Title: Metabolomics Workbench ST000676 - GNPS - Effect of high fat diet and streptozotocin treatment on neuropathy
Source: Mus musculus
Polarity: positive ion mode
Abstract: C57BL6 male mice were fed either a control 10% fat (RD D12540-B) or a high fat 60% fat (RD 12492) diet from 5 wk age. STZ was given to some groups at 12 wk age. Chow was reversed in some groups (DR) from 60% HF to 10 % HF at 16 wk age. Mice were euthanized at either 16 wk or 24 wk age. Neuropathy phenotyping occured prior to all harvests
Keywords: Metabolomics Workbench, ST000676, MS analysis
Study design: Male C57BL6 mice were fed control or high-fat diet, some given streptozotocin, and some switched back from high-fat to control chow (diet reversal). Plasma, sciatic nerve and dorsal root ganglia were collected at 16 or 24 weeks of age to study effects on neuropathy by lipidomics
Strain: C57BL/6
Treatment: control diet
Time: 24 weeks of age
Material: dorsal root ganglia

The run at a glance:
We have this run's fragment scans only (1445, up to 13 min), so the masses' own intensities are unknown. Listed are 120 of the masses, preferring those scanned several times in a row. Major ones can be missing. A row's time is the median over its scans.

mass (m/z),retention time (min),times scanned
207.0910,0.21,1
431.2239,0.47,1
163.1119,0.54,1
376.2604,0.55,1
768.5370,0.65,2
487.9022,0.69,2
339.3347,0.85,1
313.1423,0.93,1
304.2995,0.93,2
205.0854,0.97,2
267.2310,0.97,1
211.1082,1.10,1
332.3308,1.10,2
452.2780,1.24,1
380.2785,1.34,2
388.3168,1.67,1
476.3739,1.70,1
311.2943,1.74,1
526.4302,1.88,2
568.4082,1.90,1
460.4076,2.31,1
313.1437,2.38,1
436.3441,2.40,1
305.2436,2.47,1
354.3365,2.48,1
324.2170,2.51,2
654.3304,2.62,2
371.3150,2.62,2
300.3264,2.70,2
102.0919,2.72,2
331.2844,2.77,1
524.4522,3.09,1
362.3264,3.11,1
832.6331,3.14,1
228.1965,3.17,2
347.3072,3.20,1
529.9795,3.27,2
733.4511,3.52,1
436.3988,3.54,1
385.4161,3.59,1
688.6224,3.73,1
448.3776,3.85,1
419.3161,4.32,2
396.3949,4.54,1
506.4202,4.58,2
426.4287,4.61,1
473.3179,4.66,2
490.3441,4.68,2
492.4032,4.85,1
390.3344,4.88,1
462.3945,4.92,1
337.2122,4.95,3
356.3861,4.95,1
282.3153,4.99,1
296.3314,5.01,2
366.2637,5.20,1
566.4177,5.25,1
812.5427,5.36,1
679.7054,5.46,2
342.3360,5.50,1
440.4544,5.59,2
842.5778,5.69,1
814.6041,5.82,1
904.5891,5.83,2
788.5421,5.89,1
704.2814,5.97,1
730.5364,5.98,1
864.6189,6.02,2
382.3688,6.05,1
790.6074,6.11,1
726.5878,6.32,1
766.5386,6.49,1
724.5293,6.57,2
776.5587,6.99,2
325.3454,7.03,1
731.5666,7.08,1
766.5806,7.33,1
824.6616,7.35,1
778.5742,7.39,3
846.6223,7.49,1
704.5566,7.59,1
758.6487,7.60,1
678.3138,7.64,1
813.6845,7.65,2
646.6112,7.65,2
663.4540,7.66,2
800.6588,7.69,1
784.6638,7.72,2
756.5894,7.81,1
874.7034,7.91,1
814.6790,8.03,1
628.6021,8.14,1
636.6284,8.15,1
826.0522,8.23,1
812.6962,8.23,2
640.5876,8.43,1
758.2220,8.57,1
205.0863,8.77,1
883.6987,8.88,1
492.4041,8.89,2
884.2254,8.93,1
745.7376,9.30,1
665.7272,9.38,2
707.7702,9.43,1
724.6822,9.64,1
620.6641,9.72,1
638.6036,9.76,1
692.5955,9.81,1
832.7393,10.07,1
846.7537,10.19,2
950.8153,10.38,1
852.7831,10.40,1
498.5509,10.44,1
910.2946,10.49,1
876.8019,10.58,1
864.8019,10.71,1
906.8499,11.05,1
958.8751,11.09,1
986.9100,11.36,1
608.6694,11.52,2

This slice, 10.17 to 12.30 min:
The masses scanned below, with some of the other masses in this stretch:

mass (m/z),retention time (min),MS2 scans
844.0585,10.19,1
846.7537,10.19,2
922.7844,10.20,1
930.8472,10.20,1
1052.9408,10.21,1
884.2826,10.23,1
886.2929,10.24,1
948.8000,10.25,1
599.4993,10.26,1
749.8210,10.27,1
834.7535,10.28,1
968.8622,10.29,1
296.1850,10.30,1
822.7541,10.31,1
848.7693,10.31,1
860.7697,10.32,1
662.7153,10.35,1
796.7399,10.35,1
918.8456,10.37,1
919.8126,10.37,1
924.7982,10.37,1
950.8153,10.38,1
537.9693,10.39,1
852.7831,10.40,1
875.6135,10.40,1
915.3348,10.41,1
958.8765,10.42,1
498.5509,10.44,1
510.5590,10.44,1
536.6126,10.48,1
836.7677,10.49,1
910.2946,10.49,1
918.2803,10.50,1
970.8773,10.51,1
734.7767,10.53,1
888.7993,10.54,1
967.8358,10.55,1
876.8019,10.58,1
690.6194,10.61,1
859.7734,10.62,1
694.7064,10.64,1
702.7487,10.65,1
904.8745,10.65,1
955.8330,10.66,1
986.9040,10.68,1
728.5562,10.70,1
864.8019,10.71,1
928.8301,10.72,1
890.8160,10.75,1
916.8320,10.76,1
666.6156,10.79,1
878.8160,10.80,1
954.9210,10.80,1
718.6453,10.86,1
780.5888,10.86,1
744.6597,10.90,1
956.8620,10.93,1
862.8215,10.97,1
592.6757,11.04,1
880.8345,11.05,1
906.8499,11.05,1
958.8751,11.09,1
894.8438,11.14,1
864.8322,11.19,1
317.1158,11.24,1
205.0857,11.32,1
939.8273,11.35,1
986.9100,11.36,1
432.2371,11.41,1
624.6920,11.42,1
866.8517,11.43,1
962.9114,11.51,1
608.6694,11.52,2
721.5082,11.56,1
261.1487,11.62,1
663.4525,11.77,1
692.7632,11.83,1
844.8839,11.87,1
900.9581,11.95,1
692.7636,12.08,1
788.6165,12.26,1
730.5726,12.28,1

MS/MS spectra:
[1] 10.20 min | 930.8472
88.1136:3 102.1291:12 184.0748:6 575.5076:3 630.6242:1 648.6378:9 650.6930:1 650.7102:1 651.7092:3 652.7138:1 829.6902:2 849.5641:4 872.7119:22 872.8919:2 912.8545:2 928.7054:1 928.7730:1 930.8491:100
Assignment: Tentative composition C59H112NO6+.

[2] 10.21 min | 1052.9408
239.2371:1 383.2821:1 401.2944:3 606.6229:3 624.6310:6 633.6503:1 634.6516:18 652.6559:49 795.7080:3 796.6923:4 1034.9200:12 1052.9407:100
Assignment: Tentative composition C64H124NO9+. The selected precursor is its M+2 isotope peak. (p = 0.65)

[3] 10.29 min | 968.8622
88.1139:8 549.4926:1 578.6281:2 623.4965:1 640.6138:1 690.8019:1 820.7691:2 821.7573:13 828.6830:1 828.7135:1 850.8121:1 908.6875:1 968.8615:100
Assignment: Tentative composition C62H114NO6+. (p = 0.61)

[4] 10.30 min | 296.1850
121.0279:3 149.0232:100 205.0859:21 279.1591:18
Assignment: [M+NH4]+ of C16H22O4; probably Dibutyl phthalate, CCCCOC(=O)c1ccccc1C(=O)OCCCC or a near isomer. (p = 0.90).
Peak assignments: m/z 279.1591 C16H23O4+ (NH3 lost) | m/z 149.0232 C8H5O3+
Candidates for C16H22O4 [M+NH4]+, with the chance of each: 0.45 Dibutyl phthalate, CCCCOC(=O)c1ccccc1C(=O)OCCCC | 0.03 Diisobutyl phthalate, CC(C)COC(=O)c1ccccc1C(=O)OCC(C)C | 0.52 none of these

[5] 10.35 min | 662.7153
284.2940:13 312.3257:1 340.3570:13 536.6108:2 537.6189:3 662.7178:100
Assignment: Tentative composition C45H92NO+. (p = 0.67).
Peak assignments: m/z 662.7178 C45H92NO+ precursor | m/z 536.6108 C37H78N+ | m/z 340.3570 C22H46NO+ | m/z 312.3257 C20H42NO+ | m/z 284.2940 C18H38NO+
Candidates for C45H91NO [M+H]+, with the chance of each: 0.17 CCCCCCCCCCCCCCCCCCCCCCCNC(=O)CCCCCCCCCCCCCCCCCCCCC (in silico) | 0.83 none of these

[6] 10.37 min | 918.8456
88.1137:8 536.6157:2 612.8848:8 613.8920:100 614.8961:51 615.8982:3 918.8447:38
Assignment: Tentative composition C58H112NO6+. A better scan would help confirm this. Much of the strong signal is not assigned to this ion.

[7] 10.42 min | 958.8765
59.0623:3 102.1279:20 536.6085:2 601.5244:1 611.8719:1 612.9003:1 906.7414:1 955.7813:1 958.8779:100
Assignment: Tentative composition C61H116NO6+. (p = 0.74)

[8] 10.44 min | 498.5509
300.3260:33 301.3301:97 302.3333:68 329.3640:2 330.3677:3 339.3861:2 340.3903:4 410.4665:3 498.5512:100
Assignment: Tentative composition C33H70NO+. The selected precursor is its M+2 isotope peak.

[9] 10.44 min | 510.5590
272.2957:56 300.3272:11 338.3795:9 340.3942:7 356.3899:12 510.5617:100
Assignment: C34H72NO+; most likely C34H72NO as [M]+. No structure assigned. (p = 0.77).
Peak assignments: m/z 510.5617 C34H72NO+ precursor | m/z 356.3899 C23H50NO+ | m/z 340.3942 C23H50N+ | m/z 338.3795 C23H48N+ | m/z 300.3272 C19H42NO+ | m/z 272.2957 C17H38NO+
Candidates for C34H72NO [M]+, with the chance of each: 0.14 CCCCCCCCCCCCCCCCC[N+](CCO)(CCCC)CCCCCCCCCCC (in silico) | 0.86 none of these

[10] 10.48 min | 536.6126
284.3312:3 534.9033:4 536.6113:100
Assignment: C37H78N+; most likely C37H78N as [M]+. No structure assigned.

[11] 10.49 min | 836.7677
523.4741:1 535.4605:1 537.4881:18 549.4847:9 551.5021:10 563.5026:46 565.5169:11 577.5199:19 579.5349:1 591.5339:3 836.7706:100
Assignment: Level 3: TG 49:1 | C52H98O6 | [M+NH4]+.
Peak assignments: m/z 836.7706 C52H102NO6+ precursor | m/z 591.5339 C38H71O4+ | m/z 577.5199 C37H69O4+ | m/z 565.5169 C36H69O4+ | m/z 563.5026 C36H67O4+ | m/z 551.5021 C35H67O4+ | m/z 549.4847 C35H65O4+ | m/z 537.4881 C34H65O4+

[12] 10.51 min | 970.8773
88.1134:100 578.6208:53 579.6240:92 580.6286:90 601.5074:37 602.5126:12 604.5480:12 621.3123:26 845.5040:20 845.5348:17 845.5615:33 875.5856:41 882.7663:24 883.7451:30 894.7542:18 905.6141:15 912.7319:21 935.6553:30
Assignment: Tentative composition C62H116NO6+.

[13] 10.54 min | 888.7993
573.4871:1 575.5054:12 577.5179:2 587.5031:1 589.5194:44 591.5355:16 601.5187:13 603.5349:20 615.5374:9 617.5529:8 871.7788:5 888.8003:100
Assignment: Level 3: TG 53:3 | C56H102O6 | [M+NH4]+.
Peak assignments: m/z 888.8003 C56H106NO6+ precursor | m/z 871.7788 C56H103O6+ (NH3 lost) | m/z 617.5529 C40H73O4+ | m/z 615.5374 C40H71O4+ | m/z 603.5349 C39H71O4+ | m/z 601.5187 C39H69O4+ | m/z 591.5355 C38H71O4+ | m/z 589.5194 C38H69O4+ | m/z 577.5179 C37H69O4+ | m/z 575.5054 C37H67O4+

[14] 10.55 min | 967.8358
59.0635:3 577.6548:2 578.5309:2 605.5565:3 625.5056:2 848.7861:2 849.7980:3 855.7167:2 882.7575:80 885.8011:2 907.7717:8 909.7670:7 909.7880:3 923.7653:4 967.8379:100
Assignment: Tentative composition C61H111N2O6+. This ion alone may not settle the call. (p = 0.69).
Peak assignments: m/z 967.8379 C61H111N2O6+ precursor | m/z 909.7670 C57H101N2O6+ (C4H10 lost) | m/z 907.7717 C59H103O6+ (C2H8N2 lost) | m/z 882.7575 C56H100NO6+ (C5H11N lost)

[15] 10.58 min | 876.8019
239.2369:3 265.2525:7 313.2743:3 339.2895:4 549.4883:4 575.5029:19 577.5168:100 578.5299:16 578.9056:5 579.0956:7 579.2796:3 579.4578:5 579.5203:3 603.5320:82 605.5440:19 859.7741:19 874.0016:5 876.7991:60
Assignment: triacylglycerol; TG 52:2; C55H102O6; [M+NH4]+. Only the total of carbons and double bonds is known.
Peak assignments: m/z 876.7991 C55H106NO6+ precursor | m/z 859.7741 C55H103O6+ (NH3 lost) | m/z 603.5320 C39H71O4+ | m/z 579.4578 C35H63O6+ | m/z 577.5168 C37H69O4+ | m/z 575.5029 C37H67O4+ | m/z 265.2525 C18H33O+

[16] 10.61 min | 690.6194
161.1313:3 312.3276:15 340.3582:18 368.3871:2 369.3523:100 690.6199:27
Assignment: Fragments are those of a cholesteryl ester. Mass fits CE 20:4, C47H76O2, as [M+NH4]+. Double-bond position and branching are not determined.
Peak assignments: m/z 690.6199 C47H80NO2+ precursor | m/z 369.3523 C27H45+ | m/z 340.3582 C22H46NO+ | m/z 312.3276 C20H42NO+

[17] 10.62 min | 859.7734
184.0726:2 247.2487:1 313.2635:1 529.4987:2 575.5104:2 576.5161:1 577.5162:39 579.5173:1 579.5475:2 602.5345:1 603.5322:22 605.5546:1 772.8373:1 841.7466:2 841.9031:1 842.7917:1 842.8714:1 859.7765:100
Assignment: Appears at about the same time as scan 15, and together they fit one molecule, C55H102O6, as [M+NH4]+ there and [M+H]+ here. That would make the ion C55H103O6+.
Peak assignments: m/z 859.7765 C55H103O6+ precursor | m/z 603.5322 C39H71O4+ | m/z 577.5162 C37H69O4+

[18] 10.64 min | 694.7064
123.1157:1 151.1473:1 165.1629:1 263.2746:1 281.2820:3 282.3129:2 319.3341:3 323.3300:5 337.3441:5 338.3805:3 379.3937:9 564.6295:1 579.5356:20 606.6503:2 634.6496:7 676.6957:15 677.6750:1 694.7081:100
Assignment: Tentative composition C45H92NO3+. (p = 0.78).
Peak assignments: m/z 694.7081 C45H92NO3+ precursor | m/z 676.6957 C45H90NO2+ (H2O lost) | m/z 634.6496 C42H84NO2+ (C3H8O lost) | m/z 606.6503 C41H84NO+ (C4H8O2 lost) | m/z 379.3937 C26H51O+ | m/z 338.3805 C23H48N+ | m/z 337.3441 C23H45O+ | m/z 323.3300 C22H43O+ | m/z 319.3341 C23H43+ | m/z 281.2820 C19H37O+ | m/z 263.2746 C19H35+ | m/z 151.1473 C11H19+

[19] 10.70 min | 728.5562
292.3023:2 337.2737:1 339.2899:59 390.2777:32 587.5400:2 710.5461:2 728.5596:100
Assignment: C41H79NO7P+; most likely C41H78NO7P as [M+H]+. No structure assigned. (p = 1.00). Likely class: Glycerophospholipids.
Peak assignments: m/z 728.5596 C41H79NO7P+ precursor | m/z 339.2899 C21H39O3+

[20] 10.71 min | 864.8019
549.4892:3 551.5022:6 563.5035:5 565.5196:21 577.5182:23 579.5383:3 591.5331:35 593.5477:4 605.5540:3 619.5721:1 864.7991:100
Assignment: [M+NH4]+ of TG 51:1, C54H102O6 (rule-based lipid annotation).
Peak assignments: m/z 864.7991 C54H106NO6+ precursor | m/z 605.5540 C39H73O4+ | m/z 593.5477 C38H73O4+ | m/z 591.5331 C38H71O4+ | m/z 579.5383 C37H71O4+ | m/z 577.5182 C37H69O4+ | m/z 565.5196 C36H69O4+ | m/z 563.5035 C36H67O4+ | m/z 551.5022 C35H67O4+ | m/z 549.4892 C35H65O4+

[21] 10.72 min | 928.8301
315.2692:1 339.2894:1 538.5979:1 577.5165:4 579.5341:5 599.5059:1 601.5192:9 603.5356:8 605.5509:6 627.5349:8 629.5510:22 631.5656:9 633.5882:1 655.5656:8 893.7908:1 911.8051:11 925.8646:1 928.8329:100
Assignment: [M+NH4]+ of TG 56:4, C59H106O6 (rule-based lipid annotation).
Peak assignments: m/z 928.8329 C59H110NO6+ precursor | m/z 911.8051 C59H107O6+ (NH3 lost) | m/z 893.7908 C59H105O5+ (H2O + NH3 lost) | m/z 655.5656 C43H75O4+ | m/z 631.5656 C41H75O4+ | m/z 629.5510 C41H73O4+ | m/z 627.5349 C41H71O4+ | m/z 605.5509 C39H73O4+ | m/z 603.5356 C39H71O4+ | m/z 601.5192 C39H69O4+ | m/z 599.5059 C39H67O4+ | m/z 579.5341 C37H71O4+ | m/z 577.5165 C37H69O4+

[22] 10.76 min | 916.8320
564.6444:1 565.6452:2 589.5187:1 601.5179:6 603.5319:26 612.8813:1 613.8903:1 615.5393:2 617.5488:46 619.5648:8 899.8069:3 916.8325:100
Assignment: [M+NH4]+ of TG 55:3, C58H106O6 (rule-based lipid annotation).
Peak assignments: m/z 916.8325 C58H110NO6+ precursor | m/z 899.8069 C58H107O6+ (NH3 lost) | m/z 619.5648 C40H75O4+ | m/z 617.5488 C40H73O4+ | m/z 603.5319 C39H71O4+ | m/z 601.5179 C39H69O4+

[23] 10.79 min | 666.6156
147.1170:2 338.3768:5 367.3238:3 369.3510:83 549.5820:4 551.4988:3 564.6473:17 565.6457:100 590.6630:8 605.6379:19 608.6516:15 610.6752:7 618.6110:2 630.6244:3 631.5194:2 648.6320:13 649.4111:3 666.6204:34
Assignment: Level 3: CE 18:2 | C45H76O2 | [M+NH4]+.
Peak assignments: m/z 666.6204 C45H80NO2+ precursor | m/z 369.3510 C27H45+ | m/z 338.3768 C23H48N+

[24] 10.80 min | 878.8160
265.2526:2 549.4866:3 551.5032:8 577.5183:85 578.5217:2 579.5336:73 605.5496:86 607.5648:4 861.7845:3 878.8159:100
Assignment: [M+NH4]+ of TG 52:1, C55H104O6 (rule-based lipid annotation).
Peak assignments: m/z 878.8159 C55H108NO6+ precursor | m/z 607.5648 C39H75O4+ | m/z 605.5496 C39H73O4+ | m/z 579.5336 C37H71O4+ | m/z 577.5183 C37H69O4+ | m/z 551.5032 C35H67O4+

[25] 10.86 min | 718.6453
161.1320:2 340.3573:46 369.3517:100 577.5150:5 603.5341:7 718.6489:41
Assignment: Composition C49H84NO2+; not identified further. (p = 0.97). Likely class: Steroids and steroid derivatives.
Peak assignments: m/z 718.6489 C49H84NO2+ precursor | m/z 369.3517 C27H45+ | m/z 340.3573 C22H46NO+

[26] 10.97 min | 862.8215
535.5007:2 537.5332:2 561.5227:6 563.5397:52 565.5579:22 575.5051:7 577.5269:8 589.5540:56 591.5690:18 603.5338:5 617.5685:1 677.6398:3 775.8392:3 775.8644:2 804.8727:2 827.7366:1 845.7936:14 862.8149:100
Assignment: Tentative: TG O-52:2 (C55H104O5, [M+NH4]+).
Peak assignments: m/z 862.8149 C55H108NO5+ precursor | m/z 591.5690 C39H75O3+ | m/z 589.5540 C39H73O3+ | m/z 565.5579 C37H73O3+ | m/z 561.5227 C37H69O3+

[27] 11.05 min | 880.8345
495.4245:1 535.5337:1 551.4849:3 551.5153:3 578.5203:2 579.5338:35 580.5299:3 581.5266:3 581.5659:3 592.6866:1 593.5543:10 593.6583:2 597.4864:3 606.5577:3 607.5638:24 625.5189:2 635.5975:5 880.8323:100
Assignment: [M+NH4]+ of TG 52:0, C55H106O6 (rule-based lipid annotation). Sum composition; the individual chains are not resolved.
Peak assignments: m/z 880.8323 C55H110NO6+ precursor | m/z 635.5975 C41H79O4+ | m/z 607.5638 C39H75O4+ | m/z 593.6583 C41H85O+ | m/z 593.5543 C38H73O4+ | m/z 580.5299 C36H70NO4+ | m/z 579.5338 C37H71O4+

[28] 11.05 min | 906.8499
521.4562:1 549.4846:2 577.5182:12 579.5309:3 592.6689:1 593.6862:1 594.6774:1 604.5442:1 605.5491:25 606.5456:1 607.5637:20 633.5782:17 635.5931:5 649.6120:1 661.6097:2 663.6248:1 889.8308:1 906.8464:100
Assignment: triacylglycerol; TG 54:1; C57H108O6; [M+NH4]+.
Peak assignments: m/z 906.8464 C57H112NO6+ precursor | m/z 661.6097 C43H81O4+ | m/z 635.5931 C41H79O4+ | m/z 633.5782 C41H77O4+ | m/z 607.5637 C39H75O4+ | m/z 605.5491 C39H73O4+ | m/z 579.5309 C37H71O4+ | m/z 577.5182 C37H69O4+ | m/z 549.4846 C35H65O4+ | m/z 521.4562 C33H61O4+

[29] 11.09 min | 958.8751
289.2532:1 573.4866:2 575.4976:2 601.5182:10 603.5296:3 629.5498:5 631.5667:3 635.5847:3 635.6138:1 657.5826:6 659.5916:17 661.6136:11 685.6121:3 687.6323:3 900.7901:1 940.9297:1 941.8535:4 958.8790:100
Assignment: Lipid: TG 58:3 (C61H112O6, [M+NH4]+).
Peak assignments: m/z 958.8790 C61H116NO6+ precursor | m/z 941.8535 C61H113O6+ (NH3 lost) | m/z 687.6323 C45H83O4+ | m/z 685.6121 C45H81O4+ | m/z 661.6136 C43H81O4+ | m/z 657.5826 C43H77O4+ | m/z 631.5667 C41H75O4+ | m/z 629.5498 C41H73O4+ | m/z 601.5182 C39H69O4+ | m/z 573.4866 C37H65O4+ | m/z 289.2532 C20H33O+

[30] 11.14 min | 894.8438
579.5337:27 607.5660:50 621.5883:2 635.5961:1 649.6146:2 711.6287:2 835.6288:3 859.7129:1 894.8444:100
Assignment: Level 3: TG 53:0 | C56H108O6 | [M+NH4]+.
Peak assignments: m/z 894.8444 C56H112NO6+ precursor | m/z 607.5660 C39H75O4+ | m/z 579.5337 C37H71O4+

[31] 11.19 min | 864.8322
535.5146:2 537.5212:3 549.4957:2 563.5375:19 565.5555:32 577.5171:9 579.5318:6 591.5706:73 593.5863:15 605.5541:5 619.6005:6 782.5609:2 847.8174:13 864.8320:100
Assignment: Tentative composition C55H110NO5+.
Peak assignments: m/z 864.8320 C55H110NO5+ precursor | m/z 847.8174 C55H107O5+ (NH3 lost) | m/z 619.6005 C41H79O3+ | m/z 593.5863 C39H77O3+ | m/z 591.5706 C39H75O3+ | m/z 579.5318 C37H71O4+ | m/z 565.5555 C37H73O3+ | m/z 563.5375 C37H71O3+

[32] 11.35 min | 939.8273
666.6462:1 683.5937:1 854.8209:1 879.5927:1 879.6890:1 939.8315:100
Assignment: Tentative composition C59H112NaO6+. This ion alone may not settle the call.

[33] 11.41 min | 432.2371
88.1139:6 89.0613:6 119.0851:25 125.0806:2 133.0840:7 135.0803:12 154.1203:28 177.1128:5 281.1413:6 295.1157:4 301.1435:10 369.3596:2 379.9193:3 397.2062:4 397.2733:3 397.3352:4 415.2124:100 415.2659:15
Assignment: Tentative composition C24H34NO6+. This spectrum alone may not be enough to confirm it. (p = 0.56).
Peak assignments: m/z 415.2124 C24H31O6+ (NH3 lost) | m/z 301.1435 C18H21O4+ | m/z 135.0803 C9H11O+ | m/z 119.0851 C9H11+

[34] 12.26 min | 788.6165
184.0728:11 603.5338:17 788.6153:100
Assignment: C44H87NO8P+; most likely C44H86NO8P as [M+H]+. No structure assigned. A better scan would help confirm this. (p = 0.73).
Peak assignments: m/z 788.6153 C44H87NO8P+ precursor | m/z 603.5338 C39H71O4+ | m/z 184.0728 C5H15NO4P+

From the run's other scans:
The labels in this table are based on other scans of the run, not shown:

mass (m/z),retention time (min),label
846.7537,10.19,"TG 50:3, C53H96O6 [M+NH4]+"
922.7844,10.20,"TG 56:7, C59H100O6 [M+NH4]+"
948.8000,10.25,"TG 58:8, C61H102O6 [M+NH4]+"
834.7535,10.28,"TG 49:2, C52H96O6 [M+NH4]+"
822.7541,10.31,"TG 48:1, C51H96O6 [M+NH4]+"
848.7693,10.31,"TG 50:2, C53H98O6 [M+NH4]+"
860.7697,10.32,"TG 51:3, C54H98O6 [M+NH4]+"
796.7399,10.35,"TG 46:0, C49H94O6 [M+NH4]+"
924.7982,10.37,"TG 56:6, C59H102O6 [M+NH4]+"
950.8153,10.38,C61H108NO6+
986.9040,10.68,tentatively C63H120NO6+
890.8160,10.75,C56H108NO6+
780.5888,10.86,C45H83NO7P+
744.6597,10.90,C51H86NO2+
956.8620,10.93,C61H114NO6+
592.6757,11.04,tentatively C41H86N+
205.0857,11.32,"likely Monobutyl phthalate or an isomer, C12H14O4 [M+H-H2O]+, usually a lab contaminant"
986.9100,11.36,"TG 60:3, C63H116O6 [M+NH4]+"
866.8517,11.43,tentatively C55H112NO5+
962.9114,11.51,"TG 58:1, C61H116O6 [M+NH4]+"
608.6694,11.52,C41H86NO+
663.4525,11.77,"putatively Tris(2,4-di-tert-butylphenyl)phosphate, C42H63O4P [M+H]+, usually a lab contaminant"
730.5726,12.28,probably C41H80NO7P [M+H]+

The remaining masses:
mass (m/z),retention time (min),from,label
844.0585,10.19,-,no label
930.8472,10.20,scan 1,tentatively C59H112NO6+
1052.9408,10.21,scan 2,perhaps an isotope peak of C64H124NO9+
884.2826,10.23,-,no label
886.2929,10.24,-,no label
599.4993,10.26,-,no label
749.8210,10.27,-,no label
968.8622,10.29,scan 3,tentatively C62H114NO6+
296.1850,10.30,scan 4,"likely Dibutyl phthalate or an isomer, C16H22O4 [M+NH4]+, usually a lab contaminant"
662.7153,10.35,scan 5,tentatively C45H92NO+
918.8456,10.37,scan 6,tentatively C58H112NO6+ (the spectrum may be mixed)
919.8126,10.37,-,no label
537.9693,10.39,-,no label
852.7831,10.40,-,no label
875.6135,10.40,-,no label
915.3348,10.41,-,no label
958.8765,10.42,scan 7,tentatively C61H116NO6+
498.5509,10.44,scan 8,perhaps an isotope peak of C33H70NO+
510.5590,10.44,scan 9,probably C34H72NO [M]+
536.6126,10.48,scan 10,probably C37H78N [M]+
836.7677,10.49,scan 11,"TG 49:1, C52H98O6 [M+NH4]+"
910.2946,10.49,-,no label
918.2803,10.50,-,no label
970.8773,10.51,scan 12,tentatively C62H116NO6+
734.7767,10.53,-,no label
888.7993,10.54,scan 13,"TG 53:3, C56H102O6 [M+NH4]+"
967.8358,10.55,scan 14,tentatively C61H111N2O6+
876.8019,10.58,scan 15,"TG 52:2, C55H102O6 [M+NH4]+"
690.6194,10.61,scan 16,"CE 20:4, C47H76O2 [M+NH4]+"
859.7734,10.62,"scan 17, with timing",probably [M+H]+ of the molecule that gives 876.8019 (TG 52:2)
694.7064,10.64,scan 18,tentatively C45H92NO3+
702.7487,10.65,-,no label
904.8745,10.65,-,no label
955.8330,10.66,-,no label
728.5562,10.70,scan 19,probably C41H78NO7P [M+H]+
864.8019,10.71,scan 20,"TG 51:1, C54H102O6 [M+NH4]+"
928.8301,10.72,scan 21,"TG 56:4, C59H106O6 [M+NH4]+"
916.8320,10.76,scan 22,"TG 55:3, C58H106O6 [M+NH4]+"
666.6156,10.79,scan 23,"CE 18:2, C45H76O2 [M+NH4]+"
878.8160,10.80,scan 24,"TG 52:1, C55H104O6 [M+NH4]+"
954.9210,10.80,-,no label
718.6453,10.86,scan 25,C49H84NO2+
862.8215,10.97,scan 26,"tentatively TG O-52:2 or an isomer, C55H104O5 [M+NH4]+"
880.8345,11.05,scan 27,"TG 52:0, C55H106O6 [M+NH4]+"
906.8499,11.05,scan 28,"TG 54:1, C57H108O6 [M+NH4]+"
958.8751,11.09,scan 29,"TG 58:3, C61H112O6 [M+NH4]+"
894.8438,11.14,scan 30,"TG 53:0, C56H108O6 [M+NH4]+"
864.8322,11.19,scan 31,tentatively C55H110NO5+
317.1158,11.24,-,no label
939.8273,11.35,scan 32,tentatively C59H112NaO6+
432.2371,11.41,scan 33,tentatively C24H34NO6+
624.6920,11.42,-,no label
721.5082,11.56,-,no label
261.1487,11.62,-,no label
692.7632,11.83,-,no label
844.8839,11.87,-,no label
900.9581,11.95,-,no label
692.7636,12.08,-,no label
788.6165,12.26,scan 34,probably C44H86NO8P [M+H]+

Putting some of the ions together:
- At 10.58 min, 2 masses probably come from one molecule, TG 52:2 (C55H102O6): 876.8019 [M+NH4]+ and 859.7734 [M+H]+.